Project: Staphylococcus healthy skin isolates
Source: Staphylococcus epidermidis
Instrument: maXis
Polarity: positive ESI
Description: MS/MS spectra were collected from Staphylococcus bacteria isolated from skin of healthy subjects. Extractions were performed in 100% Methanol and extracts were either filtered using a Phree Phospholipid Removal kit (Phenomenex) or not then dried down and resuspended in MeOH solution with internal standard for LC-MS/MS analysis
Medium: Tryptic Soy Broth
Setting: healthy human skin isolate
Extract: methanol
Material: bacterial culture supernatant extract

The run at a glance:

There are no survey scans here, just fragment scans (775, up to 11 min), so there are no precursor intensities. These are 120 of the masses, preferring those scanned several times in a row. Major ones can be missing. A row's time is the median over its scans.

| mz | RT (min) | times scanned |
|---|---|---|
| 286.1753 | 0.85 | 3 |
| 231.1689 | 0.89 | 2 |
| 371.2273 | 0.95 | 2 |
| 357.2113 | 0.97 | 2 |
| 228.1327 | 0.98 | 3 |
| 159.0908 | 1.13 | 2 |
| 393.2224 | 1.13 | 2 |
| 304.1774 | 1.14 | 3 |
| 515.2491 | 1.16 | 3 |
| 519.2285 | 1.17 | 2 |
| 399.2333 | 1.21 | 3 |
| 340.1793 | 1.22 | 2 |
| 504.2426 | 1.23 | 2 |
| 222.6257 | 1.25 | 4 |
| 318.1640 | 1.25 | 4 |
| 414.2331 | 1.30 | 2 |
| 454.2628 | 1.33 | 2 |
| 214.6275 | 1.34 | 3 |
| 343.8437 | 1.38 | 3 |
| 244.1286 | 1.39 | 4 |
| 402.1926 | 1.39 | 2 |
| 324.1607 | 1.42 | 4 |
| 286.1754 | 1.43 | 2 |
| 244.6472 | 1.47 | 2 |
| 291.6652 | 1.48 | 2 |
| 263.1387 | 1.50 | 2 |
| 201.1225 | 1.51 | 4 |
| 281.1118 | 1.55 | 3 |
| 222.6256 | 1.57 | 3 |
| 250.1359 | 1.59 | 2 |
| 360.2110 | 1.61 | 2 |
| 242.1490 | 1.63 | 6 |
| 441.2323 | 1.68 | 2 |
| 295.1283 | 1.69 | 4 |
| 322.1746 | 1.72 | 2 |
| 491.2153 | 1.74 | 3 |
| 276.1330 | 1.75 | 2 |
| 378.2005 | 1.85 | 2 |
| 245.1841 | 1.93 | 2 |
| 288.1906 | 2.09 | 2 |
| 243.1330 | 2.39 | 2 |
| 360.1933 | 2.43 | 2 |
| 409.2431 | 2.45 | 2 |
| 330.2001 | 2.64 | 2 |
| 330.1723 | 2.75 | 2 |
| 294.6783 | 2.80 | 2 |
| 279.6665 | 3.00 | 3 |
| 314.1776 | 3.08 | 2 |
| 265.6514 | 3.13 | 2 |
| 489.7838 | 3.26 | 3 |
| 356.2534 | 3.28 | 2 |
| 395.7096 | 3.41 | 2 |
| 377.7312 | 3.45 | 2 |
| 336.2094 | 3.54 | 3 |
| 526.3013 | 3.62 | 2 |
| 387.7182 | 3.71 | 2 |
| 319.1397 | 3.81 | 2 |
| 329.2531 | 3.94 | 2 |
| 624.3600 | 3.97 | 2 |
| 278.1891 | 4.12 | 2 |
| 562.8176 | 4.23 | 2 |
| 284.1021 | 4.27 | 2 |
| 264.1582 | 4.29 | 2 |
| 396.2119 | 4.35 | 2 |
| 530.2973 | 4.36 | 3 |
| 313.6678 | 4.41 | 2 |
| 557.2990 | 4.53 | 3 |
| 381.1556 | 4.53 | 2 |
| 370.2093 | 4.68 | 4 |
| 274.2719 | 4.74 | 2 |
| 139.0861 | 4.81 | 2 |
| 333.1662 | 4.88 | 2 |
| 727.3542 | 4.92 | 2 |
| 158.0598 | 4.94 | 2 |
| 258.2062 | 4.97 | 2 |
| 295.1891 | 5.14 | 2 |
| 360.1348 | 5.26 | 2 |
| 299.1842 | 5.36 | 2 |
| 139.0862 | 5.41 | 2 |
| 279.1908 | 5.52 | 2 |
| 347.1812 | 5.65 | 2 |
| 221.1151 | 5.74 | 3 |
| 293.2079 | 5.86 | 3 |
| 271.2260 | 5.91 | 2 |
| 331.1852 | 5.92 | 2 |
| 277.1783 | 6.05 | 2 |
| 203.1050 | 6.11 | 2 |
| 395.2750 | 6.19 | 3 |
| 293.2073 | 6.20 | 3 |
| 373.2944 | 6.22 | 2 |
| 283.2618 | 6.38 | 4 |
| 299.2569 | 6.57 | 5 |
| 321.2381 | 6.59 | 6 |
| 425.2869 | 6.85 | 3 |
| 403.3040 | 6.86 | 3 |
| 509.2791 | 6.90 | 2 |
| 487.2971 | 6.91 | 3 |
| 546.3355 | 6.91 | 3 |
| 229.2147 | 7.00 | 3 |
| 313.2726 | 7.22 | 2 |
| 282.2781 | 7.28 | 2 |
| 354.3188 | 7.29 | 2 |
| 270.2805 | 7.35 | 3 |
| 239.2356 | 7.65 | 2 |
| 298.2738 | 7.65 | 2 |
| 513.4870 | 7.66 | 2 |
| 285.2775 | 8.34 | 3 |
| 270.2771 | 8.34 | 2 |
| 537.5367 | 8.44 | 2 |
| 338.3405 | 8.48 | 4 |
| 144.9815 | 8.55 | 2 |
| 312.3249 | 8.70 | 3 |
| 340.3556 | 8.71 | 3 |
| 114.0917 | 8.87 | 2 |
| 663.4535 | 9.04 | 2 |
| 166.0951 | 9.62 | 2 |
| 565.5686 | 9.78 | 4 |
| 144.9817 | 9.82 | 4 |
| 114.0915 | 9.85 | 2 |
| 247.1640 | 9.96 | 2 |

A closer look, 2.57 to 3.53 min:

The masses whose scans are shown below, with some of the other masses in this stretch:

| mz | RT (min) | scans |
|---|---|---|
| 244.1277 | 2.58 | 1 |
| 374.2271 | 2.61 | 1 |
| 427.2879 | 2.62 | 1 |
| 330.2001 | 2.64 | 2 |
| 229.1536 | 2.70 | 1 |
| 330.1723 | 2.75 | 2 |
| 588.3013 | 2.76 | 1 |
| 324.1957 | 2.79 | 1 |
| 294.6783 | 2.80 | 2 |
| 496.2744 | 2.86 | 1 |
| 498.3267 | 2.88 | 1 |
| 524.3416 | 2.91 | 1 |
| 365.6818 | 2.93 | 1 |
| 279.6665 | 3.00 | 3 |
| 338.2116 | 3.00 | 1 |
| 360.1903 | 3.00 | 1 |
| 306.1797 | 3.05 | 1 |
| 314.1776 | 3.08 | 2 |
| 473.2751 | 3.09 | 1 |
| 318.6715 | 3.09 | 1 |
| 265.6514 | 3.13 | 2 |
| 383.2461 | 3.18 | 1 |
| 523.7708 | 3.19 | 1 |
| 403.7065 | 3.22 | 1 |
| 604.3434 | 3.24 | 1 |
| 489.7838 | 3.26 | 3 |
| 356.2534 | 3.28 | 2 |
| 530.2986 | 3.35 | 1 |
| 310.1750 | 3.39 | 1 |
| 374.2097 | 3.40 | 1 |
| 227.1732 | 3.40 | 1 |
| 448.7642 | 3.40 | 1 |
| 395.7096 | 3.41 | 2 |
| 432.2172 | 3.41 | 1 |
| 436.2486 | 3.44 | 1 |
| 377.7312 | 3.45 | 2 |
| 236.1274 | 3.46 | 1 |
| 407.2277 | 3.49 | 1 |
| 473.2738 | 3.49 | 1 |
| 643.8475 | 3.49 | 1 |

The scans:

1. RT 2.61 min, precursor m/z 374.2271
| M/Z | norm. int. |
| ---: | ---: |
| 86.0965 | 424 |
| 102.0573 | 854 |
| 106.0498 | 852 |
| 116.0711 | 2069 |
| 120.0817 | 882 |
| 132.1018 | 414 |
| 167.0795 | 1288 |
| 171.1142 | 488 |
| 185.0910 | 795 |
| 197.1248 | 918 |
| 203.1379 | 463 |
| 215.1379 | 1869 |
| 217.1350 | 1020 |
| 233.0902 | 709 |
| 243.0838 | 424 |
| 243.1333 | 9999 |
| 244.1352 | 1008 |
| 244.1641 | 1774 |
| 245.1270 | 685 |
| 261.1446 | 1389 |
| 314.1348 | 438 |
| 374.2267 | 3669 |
Likely formula C17H31N3O6 ([M+H]+, ion C17H32N3O6+).
Peak formulas, by exact mass: m/z 86.0965 C5H12N+ | m/z 106.0498 C3H8NO3+ | m/z 116.0711 C5H10NO2+ | m/z 120.0817 C8H10N+ | m/z 132.1018 C6H14NO2+ | m/z 167.0795 C8H11N2O2+ | m/z 171.1142 C8H15N2O2+ | m/z 185.0910 C8H13N2O3+ | m/z 203.1379 C9H19N2O3+ | m/z 215.1379 C10H19N2O3+ | m/z 243.0838 C11H15O6+ | m/z 243.1333 C11H19N2O4+ | m/z 244.1641 C11H22N3O3+ | m/z 245.1270 C14H17N2O2+ | m/z 261.1446 C11H21N2O5+ | m/z 374.2267 C17H32N3O6+ (precursor)

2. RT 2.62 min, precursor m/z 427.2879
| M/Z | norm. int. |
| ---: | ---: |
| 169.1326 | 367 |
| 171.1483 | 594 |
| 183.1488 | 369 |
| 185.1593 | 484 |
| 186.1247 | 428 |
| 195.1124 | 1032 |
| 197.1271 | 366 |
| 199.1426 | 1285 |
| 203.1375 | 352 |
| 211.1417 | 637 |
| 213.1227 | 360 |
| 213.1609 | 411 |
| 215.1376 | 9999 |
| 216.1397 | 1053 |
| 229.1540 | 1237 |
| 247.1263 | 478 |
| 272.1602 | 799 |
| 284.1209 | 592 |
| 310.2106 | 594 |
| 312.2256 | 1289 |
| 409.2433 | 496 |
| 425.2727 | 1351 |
Likely formula C21H38N4O5 ([M+H]+, ion C21H39N4O5+).
Peak formulas, by exact mass: m/z 171.1483 C9H19N2O+ | m/z 186.1247 C8H16N3O2+ | m/z 195.1124 C10H15N2O2+ | m/z 199.1426 C10H19N2O2+ | m/z 215.1376 C10H19N2O3+ | m/z 229.1540 C11H21N2O3+ | m/z 247.1263 C10H19N2O5+ | m/z 272.1602 C12H22N3O4+ | m/z 284.1209 C12H18N3O5+ | m/z 310.2106 C16H28N3O3+ | m/z 312.2256 C16H30N3O3+

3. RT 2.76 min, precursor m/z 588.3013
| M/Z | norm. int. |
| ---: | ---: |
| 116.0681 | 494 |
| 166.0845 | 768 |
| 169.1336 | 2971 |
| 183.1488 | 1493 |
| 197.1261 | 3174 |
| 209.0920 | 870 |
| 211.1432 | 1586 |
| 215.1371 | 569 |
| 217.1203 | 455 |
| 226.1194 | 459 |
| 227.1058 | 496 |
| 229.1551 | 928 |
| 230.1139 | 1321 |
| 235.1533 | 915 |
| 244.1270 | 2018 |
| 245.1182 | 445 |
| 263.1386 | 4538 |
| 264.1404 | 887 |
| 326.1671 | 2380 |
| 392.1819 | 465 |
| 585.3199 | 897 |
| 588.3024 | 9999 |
Likely formula C29H41N5O8 ([M+H]+, ion C29H42N5O8+).
Ranked candidates for C29H41N5O8 [M+H]+: CC(C)C(NC(=O)C1CCCN1)C(=O)NC(CCC(=O)O)C(=O)N1CCCC1C(=O)NC(Cc1ccccc1)C(=O)O (11%) | not listed (89%)
Peak formulas, by exact mass: m/z 169.1336 C9H17N2O+ | m/z 183.1488 C10H19N2O+ | m/z 209.0920 C10H13N2O3+ | m/z 211.1432 C11H19N2O2+ | m/z 226.1194 C10H16N3O3+ | m/z 227.1058 C15H15O2+ | m/z 229.1551 C11H21N2O3+ | m/z 230.1139 C9H16N3O4+ | m/z 245.1182 C15H17O3+ | m/z 263.1386 C14H19N2O3+ | m/z 588.3024 C29H42N5O8+ (precursor)

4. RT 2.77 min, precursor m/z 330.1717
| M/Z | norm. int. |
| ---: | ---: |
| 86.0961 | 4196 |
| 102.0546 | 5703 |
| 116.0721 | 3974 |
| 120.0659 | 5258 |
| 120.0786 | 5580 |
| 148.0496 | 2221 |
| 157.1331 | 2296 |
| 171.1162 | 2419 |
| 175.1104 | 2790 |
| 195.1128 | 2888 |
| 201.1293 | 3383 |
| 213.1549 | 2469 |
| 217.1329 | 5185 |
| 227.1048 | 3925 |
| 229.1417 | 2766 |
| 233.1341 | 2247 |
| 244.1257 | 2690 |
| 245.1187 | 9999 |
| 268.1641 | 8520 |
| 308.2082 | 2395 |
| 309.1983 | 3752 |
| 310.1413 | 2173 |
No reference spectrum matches. Tentative formulas, best first: C19H24NO4+ 0.13. Losses from the precursor: C5H7NO3 to 201.1293. Fragments with one fitting formula: 116.0721 C5H10NO2+, 102.0546 C4H8NO2+, 86.0961 C5H12N+. Often a marker: 86.0961 (leucine or isoleucine immonium); isomers are possible.

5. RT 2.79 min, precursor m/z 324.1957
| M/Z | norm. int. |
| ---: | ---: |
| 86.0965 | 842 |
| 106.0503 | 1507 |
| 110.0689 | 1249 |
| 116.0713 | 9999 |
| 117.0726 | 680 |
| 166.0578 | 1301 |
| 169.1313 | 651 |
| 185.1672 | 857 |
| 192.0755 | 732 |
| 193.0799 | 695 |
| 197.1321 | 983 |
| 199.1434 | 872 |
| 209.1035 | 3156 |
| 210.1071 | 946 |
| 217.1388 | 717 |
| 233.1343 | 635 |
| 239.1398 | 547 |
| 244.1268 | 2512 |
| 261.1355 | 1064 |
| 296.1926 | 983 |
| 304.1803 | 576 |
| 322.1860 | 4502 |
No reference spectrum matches. No formula scored well. Fragments with one fitting formula: 116.0713 C5H10NO2+, 86.0965 C5H12N+.

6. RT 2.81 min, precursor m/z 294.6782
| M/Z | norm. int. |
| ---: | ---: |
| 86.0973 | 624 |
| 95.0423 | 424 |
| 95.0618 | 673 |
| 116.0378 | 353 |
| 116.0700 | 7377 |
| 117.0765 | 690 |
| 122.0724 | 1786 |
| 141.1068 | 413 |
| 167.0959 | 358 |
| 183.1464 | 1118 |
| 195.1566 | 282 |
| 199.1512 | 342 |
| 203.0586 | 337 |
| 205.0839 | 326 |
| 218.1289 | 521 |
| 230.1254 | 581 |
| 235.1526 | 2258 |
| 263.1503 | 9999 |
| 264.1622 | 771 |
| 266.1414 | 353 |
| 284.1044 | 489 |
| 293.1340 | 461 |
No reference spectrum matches. No formula scored well. Fragments with one fitting formula: 86.0973 C5H12N+.

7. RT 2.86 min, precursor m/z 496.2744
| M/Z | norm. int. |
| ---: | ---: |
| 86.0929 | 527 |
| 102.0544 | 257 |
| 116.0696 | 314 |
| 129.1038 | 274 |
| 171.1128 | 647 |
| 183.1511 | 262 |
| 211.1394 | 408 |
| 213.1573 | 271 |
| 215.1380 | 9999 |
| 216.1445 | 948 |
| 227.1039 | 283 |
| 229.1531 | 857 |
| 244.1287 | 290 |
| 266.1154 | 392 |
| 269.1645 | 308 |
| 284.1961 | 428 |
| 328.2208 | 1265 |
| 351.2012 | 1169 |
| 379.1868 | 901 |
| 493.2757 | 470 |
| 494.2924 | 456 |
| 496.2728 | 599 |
Best ion formula, uncertain: C23H38N5O7+.
Peak formulas, by exact mass: m/z 171.1128 C8H15N2O2+ | m/z 211.1394 C6H19N4O4+ | m/z 215.1380 C10H19N2O3+ | m/z 216.1445 C8H18N5O2+ | m/z 229.1531 C11H21N2O3+ | m/z 284.1961 C14H26N3O3+ | m/z 351.2012 C17H27N4O4+ | m/z 379.1868 C19H27N2O6+ | m/z 496.2728 C23H38N5O7+ (precursor)

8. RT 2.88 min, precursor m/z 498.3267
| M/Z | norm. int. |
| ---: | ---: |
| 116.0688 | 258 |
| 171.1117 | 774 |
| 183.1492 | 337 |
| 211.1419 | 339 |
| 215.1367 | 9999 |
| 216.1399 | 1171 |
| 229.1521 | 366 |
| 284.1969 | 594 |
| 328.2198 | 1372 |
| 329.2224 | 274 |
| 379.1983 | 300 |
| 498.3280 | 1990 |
Likely formula C24H43N5O6 ([M+H]+, ion C24H44N5O6+).
Peak formulas, by exact mass: m/z 171.1117 C8H15N2O2+ | m/z 284.1969 C14H26N3O3+ | m/z 498.3280 C24H44N5O6+ (precursor)

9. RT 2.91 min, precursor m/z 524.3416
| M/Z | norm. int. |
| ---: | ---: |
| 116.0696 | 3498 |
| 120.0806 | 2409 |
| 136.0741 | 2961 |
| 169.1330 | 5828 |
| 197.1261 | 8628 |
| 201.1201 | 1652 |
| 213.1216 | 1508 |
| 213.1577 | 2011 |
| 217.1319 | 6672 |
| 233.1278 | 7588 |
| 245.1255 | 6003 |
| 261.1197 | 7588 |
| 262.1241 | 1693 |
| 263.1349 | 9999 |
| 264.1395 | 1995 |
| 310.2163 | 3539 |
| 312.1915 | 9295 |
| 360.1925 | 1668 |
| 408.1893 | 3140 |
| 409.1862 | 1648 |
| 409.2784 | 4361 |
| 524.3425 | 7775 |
Tentatively CC(C)CC(NC(=O)C(N)C(C)C)C(=O)N1CCCC1C(=O)NC(C(=O)N1CCCC1C(=O)O)C(C)C or a related isomer (C26H45N5O6, [M+H]+). Likely class: Polypeptides.
Peak formulas, by exact mass: m/z 116.0696 C5H10NO2+ | m/z 120.0806 C8H10N+ | m/z 169.1330 C9H17N2O+ | m/z 217.1319 C13H17N2O+ | m/z 233.1278 C13H17N2O2+ | m/z 261.1197 C9H17N4O5+ | m/z 263.1349 C9H19N4O5+ | m/z 312.1915 C15H26N3O4+ | m/z 409.2784 C21H37N4O4+ | m/z 524.3425 C26H46N5O6+ (precursor)

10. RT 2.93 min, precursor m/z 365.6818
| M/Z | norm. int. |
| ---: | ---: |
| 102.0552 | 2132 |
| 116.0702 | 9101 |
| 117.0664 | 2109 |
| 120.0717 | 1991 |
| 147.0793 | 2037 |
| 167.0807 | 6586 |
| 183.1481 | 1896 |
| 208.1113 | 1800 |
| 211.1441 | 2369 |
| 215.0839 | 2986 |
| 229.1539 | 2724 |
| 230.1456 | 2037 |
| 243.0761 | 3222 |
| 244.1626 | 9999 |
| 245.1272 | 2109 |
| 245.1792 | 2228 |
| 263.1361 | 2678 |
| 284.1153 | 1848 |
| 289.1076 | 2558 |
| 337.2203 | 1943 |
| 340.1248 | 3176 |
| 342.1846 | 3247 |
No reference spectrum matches. No formula scored well. Fragments with one fitting formula: 116.0702 C5H10NO2+, 102.0552 C4H8NO2+.

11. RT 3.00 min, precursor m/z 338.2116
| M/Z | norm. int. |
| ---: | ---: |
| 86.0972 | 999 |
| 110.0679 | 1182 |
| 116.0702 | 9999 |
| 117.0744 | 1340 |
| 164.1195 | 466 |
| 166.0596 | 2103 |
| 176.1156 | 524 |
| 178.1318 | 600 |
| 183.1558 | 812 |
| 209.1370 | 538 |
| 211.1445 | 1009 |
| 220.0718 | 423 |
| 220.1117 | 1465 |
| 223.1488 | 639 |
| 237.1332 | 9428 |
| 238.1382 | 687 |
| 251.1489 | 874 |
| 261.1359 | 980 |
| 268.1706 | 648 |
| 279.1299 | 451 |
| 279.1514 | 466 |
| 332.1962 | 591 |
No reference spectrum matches. No formula scored well. Fragments with one fitting formula: 116.0702 C5H10NO2+, 86.0972 C5H12N+.

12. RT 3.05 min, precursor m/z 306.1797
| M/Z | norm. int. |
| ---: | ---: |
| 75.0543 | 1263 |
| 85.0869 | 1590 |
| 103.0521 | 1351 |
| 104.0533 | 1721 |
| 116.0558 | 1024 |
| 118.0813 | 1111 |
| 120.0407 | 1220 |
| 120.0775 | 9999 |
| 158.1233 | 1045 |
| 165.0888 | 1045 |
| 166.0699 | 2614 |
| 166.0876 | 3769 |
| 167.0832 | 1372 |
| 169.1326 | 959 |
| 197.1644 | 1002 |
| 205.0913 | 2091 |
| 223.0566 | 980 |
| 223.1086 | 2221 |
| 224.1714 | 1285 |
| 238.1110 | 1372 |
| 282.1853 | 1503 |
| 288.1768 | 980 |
Best ion formula, uncertain: C16H24N3O3+.
Peak formulas, by exact mass: m/z 75.0543 C2H7N2O+ | m/z 120.0775 C3H10N3O2+ | m/z 166.0876 C9H12NO2+ | m/z 167.0832 C8H11N2O2+ | m/z 169.1326 C9H17N2O+ | m/z 197.1644 C11H21N2O+ | m/z 223.1086 C11H15N2O3+ (loss of C5H9N)

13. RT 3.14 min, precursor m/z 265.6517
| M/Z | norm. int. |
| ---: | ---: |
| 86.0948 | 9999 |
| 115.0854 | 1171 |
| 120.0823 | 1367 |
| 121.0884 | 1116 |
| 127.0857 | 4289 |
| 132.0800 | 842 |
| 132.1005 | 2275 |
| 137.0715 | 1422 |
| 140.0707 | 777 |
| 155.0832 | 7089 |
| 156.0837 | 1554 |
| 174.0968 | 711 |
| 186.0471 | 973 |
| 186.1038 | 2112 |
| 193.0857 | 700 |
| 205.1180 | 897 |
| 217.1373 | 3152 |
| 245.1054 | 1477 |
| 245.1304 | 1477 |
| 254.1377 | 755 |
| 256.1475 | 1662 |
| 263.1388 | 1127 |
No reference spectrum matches. No formula scored well.

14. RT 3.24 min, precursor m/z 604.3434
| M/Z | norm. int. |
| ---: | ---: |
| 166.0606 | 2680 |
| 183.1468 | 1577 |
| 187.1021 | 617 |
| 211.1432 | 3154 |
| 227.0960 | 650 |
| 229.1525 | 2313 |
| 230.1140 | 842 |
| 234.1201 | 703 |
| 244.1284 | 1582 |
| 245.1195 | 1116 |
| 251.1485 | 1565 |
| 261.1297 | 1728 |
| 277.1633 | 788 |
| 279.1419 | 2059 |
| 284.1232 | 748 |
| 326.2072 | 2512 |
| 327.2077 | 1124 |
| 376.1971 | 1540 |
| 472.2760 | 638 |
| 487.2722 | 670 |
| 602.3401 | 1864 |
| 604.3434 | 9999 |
Likely formula C29H45N7O7 ([M+H]+, ion C29H46N7O7+). A better scan would help confirm this.
Peak formulas, by exact mass: m/z 166.0606 C7H8N3O2+ | m/z 211.1432 C11H19N2O2+ | m/z 227.0960 C5H15N4O6+ | m/z 229.1525 C11H21N2O3+ | m/z 234.1201 C7H16N5O4+

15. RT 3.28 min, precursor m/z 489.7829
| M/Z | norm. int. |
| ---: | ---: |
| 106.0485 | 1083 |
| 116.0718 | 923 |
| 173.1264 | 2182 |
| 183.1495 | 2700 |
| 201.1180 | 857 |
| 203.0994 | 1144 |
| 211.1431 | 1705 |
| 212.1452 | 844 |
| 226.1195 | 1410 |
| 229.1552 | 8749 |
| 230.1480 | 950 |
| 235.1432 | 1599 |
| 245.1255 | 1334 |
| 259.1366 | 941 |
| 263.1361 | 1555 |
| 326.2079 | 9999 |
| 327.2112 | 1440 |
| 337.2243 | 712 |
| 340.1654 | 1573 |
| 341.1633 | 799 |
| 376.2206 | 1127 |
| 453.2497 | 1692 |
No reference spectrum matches. No formula scored well. Fragments with one fitting formula: 116.0718 C5H10NO2+, 106.0485 C3H8NO3+.

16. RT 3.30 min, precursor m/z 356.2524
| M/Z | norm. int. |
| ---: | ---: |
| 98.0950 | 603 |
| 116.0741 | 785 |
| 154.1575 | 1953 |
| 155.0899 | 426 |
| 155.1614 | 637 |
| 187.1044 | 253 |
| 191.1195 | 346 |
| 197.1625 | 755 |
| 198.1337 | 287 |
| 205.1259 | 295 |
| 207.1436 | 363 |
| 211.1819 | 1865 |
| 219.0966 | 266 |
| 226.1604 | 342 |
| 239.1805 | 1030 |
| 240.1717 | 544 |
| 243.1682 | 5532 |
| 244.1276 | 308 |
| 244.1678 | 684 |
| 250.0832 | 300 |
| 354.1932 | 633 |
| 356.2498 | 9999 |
Likely formula C18H33N3O4 ([M+H]+, ion C18H34N3O4+). Likely class: Carboxylic acids and derivatives. A better scan would help confirm this.
Peak formulas, by exact mass: m/z 98.0950 C6H12N+ | m/z 154.1575 C10H20N+ | m/z 191.1195 C11H15N2O+ | m/z 197.1625 C11H21N2O+ | m/z 211.1819 C12H23N2O+ | m/z 226.1604 C16H20N+ | m/z 243.1682 C12H23N2O3+ | m/z 244.1276 C10H18N3O4+ | m/z 356.2498 C18H34N3O4+ (precursor)

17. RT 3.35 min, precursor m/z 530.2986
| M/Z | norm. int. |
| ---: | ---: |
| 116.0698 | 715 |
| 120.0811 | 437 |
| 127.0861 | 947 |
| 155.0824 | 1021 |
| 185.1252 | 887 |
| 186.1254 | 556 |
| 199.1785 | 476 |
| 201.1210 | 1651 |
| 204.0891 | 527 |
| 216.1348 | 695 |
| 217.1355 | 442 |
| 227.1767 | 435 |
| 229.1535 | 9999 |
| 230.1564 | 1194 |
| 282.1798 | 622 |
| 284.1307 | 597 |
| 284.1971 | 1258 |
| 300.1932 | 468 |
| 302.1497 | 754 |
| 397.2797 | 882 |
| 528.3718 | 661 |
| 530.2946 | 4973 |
Tentatively CCC(C)C(NC(=O)C1CCCN1C(=O)C(Cc1ccccc1)NC(=O)C1CCCN1C(=O)CN)C(=O)O or a related isomer (C27H39N5O6, [M+H]+). A better scan would help confirm this.
Ranked candidates for C27H39N5O6 [M+H]+: CCC(C)C(NC(=O)C1CCCN1C(=O)C(Cc1ccccc1)NC(=O)C1CCCN1C(=O)CN)C(=O)O (40%) | CC(C)CC(NC(=O)C1CCCN1C(=O)C(Cc1ccccc1)NC(=O)C1CCCN1C(=O)CN)C(=O)O (13%) | not listed (47%)
Peak formulas, by exact mass: m/z 116.0698 C5H10NO2+ | m/z 120.0811 C8H10N+ | m/z 127.0861 C6H11N2O+ | m/z 155.0824 C7H11N2O2+ | m/z 216.1348 C9H18N3O3+ | m/z 217.1355 C13H17N2O+ | m/z 229.1535 C11H21N2O3+ | m/z 302.1497 C16H20N3O3+ | m/z 530.2946 C27H40N5O6+ (precursor)

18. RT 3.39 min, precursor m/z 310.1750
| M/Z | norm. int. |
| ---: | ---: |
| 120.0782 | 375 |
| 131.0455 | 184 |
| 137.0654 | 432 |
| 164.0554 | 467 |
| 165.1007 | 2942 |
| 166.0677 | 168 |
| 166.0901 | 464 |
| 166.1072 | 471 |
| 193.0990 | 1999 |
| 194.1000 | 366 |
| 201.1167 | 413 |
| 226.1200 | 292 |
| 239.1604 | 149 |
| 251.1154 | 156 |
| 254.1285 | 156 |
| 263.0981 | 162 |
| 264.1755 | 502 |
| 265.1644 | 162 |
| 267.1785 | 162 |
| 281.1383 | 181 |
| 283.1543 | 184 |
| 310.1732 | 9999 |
Likely formula C15H23N3O4 ([M+H]+, ion C15H24N3O4+). Likely class: Carboxylic acids and derivatives. A better scan would help confirm this.
Peak formulas, by exact mass: m/z 131.0455 C4H7N2O3+ | m/z 165.1007 C9H13N2O+ | m/z 166.1072 C6H16NO4+ | m/z 193.0990 C10H13N2O2+ | m/z 310.1732 C15H24N3O4+ (precursor)

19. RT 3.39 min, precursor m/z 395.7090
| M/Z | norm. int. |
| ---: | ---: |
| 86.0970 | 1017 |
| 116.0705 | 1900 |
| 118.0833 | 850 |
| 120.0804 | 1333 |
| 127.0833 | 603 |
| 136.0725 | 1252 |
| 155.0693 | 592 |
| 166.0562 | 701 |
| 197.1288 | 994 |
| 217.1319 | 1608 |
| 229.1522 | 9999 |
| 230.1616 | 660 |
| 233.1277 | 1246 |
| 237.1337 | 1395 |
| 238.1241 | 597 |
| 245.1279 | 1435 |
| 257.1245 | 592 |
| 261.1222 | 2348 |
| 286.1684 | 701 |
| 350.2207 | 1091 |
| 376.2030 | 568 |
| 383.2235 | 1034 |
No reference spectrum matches. No formula scored well. Fragments with one fitting formula: 116.0705 C5H10NO2+, 86.0970 C5H12N+.

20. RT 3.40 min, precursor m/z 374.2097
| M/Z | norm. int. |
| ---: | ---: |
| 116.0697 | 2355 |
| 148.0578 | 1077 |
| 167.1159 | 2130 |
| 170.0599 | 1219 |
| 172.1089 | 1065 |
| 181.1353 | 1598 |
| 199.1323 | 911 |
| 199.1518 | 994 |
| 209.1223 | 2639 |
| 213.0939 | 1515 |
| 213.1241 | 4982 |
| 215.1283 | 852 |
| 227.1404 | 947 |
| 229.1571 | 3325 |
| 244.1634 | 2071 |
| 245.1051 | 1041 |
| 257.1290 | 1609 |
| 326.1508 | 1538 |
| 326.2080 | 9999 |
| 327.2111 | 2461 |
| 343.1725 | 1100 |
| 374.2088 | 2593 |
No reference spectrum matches. Tentative formulas, best first: C17H32N3O4S+ 0.16. Losses from the precursor: CH4S to 326.2080. Fragments with one fitting formula: 116.0697 C5H10NO2+.

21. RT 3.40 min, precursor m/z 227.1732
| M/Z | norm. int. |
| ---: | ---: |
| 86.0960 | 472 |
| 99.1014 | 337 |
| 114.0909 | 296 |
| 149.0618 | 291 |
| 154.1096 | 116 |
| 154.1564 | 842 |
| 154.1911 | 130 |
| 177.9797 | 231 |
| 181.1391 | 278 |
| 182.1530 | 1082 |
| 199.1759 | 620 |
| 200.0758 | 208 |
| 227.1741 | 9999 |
Composition C12H23N2O2+; not identified further. A better scan would help confirm this.

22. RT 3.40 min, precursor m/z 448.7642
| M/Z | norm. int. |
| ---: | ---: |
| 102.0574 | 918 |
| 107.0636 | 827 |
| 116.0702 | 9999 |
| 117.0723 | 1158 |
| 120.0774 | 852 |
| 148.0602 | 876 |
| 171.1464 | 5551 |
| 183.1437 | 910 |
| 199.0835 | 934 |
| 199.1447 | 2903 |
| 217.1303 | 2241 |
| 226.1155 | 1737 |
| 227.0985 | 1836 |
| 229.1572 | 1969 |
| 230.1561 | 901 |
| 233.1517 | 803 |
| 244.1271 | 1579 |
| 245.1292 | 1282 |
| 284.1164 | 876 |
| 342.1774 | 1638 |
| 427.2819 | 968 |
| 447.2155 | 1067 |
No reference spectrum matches. No formula scored well. Fragments with one fitting formula: 116.0702 C5H10NO2+.

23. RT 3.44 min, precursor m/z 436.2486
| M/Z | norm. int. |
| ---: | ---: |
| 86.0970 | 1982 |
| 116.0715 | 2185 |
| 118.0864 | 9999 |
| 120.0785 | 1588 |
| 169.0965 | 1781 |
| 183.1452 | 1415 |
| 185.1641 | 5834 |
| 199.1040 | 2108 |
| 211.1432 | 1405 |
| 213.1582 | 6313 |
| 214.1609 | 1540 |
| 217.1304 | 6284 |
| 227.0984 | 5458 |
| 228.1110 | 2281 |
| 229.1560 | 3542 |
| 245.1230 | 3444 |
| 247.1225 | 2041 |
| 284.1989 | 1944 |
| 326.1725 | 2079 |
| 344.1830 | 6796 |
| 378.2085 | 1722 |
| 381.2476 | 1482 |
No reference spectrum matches. No formula scored well. Fragments with one fitting formula: 118.0864 C5H12NO2+, 116.0715 C5H10NO2+, 86.0970 C5H12N+. Often a marker: 86.0970 (leucine or isoleucine immonium); isomers are possible.

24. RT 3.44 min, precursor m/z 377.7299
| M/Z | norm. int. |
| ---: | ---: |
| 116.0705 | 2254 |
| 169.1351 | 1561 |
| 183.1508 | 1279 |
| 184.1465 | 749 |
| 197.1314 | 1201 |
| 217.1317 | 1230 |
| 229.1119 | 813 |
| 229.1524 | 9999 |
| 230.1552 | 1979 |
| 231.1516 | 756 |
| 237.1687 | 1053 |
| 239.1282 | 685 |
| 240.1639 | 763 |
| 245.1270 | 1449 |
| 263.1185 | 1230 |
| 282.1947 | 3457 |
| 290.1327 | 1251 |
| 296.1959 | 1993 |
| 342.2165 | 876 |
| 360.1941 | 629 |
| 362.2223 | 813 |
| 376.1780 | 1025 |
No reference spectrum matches. No formula scored well. Fragments with one fitting formula: 169.1351 C9H17N2O+, 116.0705 C5H10NO2+.

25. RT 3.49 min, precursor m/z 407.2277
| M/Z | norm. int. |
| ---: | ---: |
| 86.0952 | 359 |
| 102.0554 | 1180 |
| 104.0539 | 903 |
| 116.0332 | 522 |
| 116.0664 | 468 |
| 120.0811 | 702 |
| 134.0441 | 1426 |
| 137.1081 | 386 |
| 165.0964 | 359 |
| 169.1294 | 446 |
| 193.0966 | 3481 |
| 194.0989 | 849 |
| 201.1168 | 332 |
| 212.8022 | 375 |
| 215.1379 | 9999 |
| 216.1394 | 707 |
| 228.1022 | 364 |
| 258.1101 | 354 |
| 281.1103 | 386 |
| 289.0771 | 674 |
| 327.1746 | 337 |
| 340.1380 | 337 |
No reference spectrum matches. No formula scored well. Fragments with one fitting formula: 116.0332 C4H6NO3+, 102.0554 C4H8NO2+.

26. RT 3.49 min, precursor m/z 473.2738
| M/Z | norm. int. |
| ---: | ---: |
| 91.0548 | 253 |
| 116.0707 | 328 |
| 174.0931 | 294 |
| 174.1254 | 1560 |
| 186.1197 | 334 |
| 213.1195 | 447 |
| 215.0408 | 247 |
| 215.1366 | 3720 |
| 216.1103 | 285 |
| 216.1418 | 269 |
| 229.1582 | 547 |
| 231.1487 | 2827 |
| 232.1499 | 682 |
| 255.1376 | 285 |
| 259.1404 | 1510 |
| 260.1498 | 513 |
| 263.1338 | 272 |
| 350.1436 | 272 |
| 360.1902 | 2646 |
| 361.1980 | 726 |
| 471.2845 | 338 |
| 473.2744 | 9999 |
Best ion formula, uncertain: C25H37N4O5+.
Peak formulas, by exact mass: m/z 91.0548 C7H7+ | m/z 116.0707 C5H10NO2+ | m/z 174.0931 C11H12NO+ | m/z 213.1195 C5H17N4O5+ | m/z 215.0408 C6H7N4O5+ | m/z 215.1366 C10H19N2O3+ | m/z 229.1582 C16H21O+ | m/z 231.1487 C14H19N2O+ | m/z 255.1376 C17H19O2+ | m/z 259.1404 C10H19N4O4+ | m/z 260.1498 C12H22NO5+ | m/z 263.1338 C9H19N4O5+ | m/z 360.1902 C19H26N3O4+ | m/z 473.2744 C25H37N4O5+ (precursor)

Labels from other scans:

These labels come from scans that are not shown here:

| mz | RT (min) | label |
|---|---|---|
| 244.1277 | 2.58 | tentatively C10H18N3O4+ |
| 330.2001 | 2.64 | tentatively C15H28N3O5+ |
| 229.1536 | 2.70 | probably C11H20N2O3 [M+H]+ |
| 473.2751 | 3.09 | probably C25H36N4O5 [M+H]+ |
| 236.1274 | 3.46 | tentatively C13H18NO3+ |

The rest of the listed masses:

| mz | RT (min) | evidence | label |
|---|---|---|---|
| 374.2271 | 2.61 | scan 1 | probably C17H31N3O6 [M+H]+ |
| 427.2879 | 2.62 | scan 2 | probably C21H38N4O5 [M+H]+ |
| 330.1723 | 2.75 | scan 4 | no label |
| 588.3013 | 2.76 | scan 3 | probably C29H41N5O8 [M+H]+ |
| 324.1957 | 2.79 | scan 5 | no label |
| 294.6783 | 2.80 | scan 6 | no label |
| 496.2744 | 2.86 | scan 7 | tentatively C23H38N5O7+ |
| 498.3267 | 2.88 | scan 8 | probably C24H43N5O6 [M+H]+ |
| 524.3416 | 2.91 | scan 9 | tentatively CC(C)CC(NC(=O)C(N)C(C)C)C(=O)N1CCCC1C(=O)NC(C(=O)N1CCCC1C(=O)O)C(C)C or an isomer, C26H45N5O6 [M+H]+ |
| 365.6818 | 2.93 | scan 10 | no label |
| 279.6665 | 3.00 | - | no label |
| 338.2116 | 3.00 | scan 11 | no label |
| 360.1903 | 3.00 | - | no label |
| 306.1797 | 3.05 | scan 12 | tentatively C16H24N3O3+ |
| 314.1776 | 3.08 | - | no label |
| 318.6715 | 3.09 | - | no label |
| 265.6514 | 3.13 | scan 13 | no label |
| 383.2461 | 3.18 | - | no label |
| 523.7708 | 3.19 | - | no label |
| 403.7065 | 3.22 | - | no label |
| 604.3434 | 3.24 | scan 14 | probably C29H45N7O7 [M+H]+ |
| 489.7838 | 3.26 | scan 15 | no label |
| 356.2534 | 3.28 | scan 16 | probably C18H33N3O4 [M+H]+ |
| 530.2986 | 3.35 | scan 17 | tentatively CCC(C)C(NC(=O)C1CCCN1C(=O)C(Cc1ccccc1)NC(=O)C1CCCN1C(=O)CN)C(=O)O or an isomer, C27H39N5O6 [M+H]+ |
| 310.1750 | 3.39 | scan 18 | probably C15H23N3O4 [M+H]+ |
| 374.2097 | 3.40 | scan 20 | no label |
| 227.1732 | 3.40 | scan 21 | probably C12H23N2O2+ |
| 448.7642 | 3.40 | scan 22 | no label |
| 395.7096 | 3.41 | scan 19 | no label |
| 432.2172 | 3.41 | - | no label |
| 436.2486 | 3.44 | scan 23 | no label |
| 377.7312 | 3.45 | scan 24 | no label |
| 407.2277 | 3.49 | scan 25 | no label |
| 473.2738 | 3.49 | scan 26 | tentatively C25H37N4O5+ |
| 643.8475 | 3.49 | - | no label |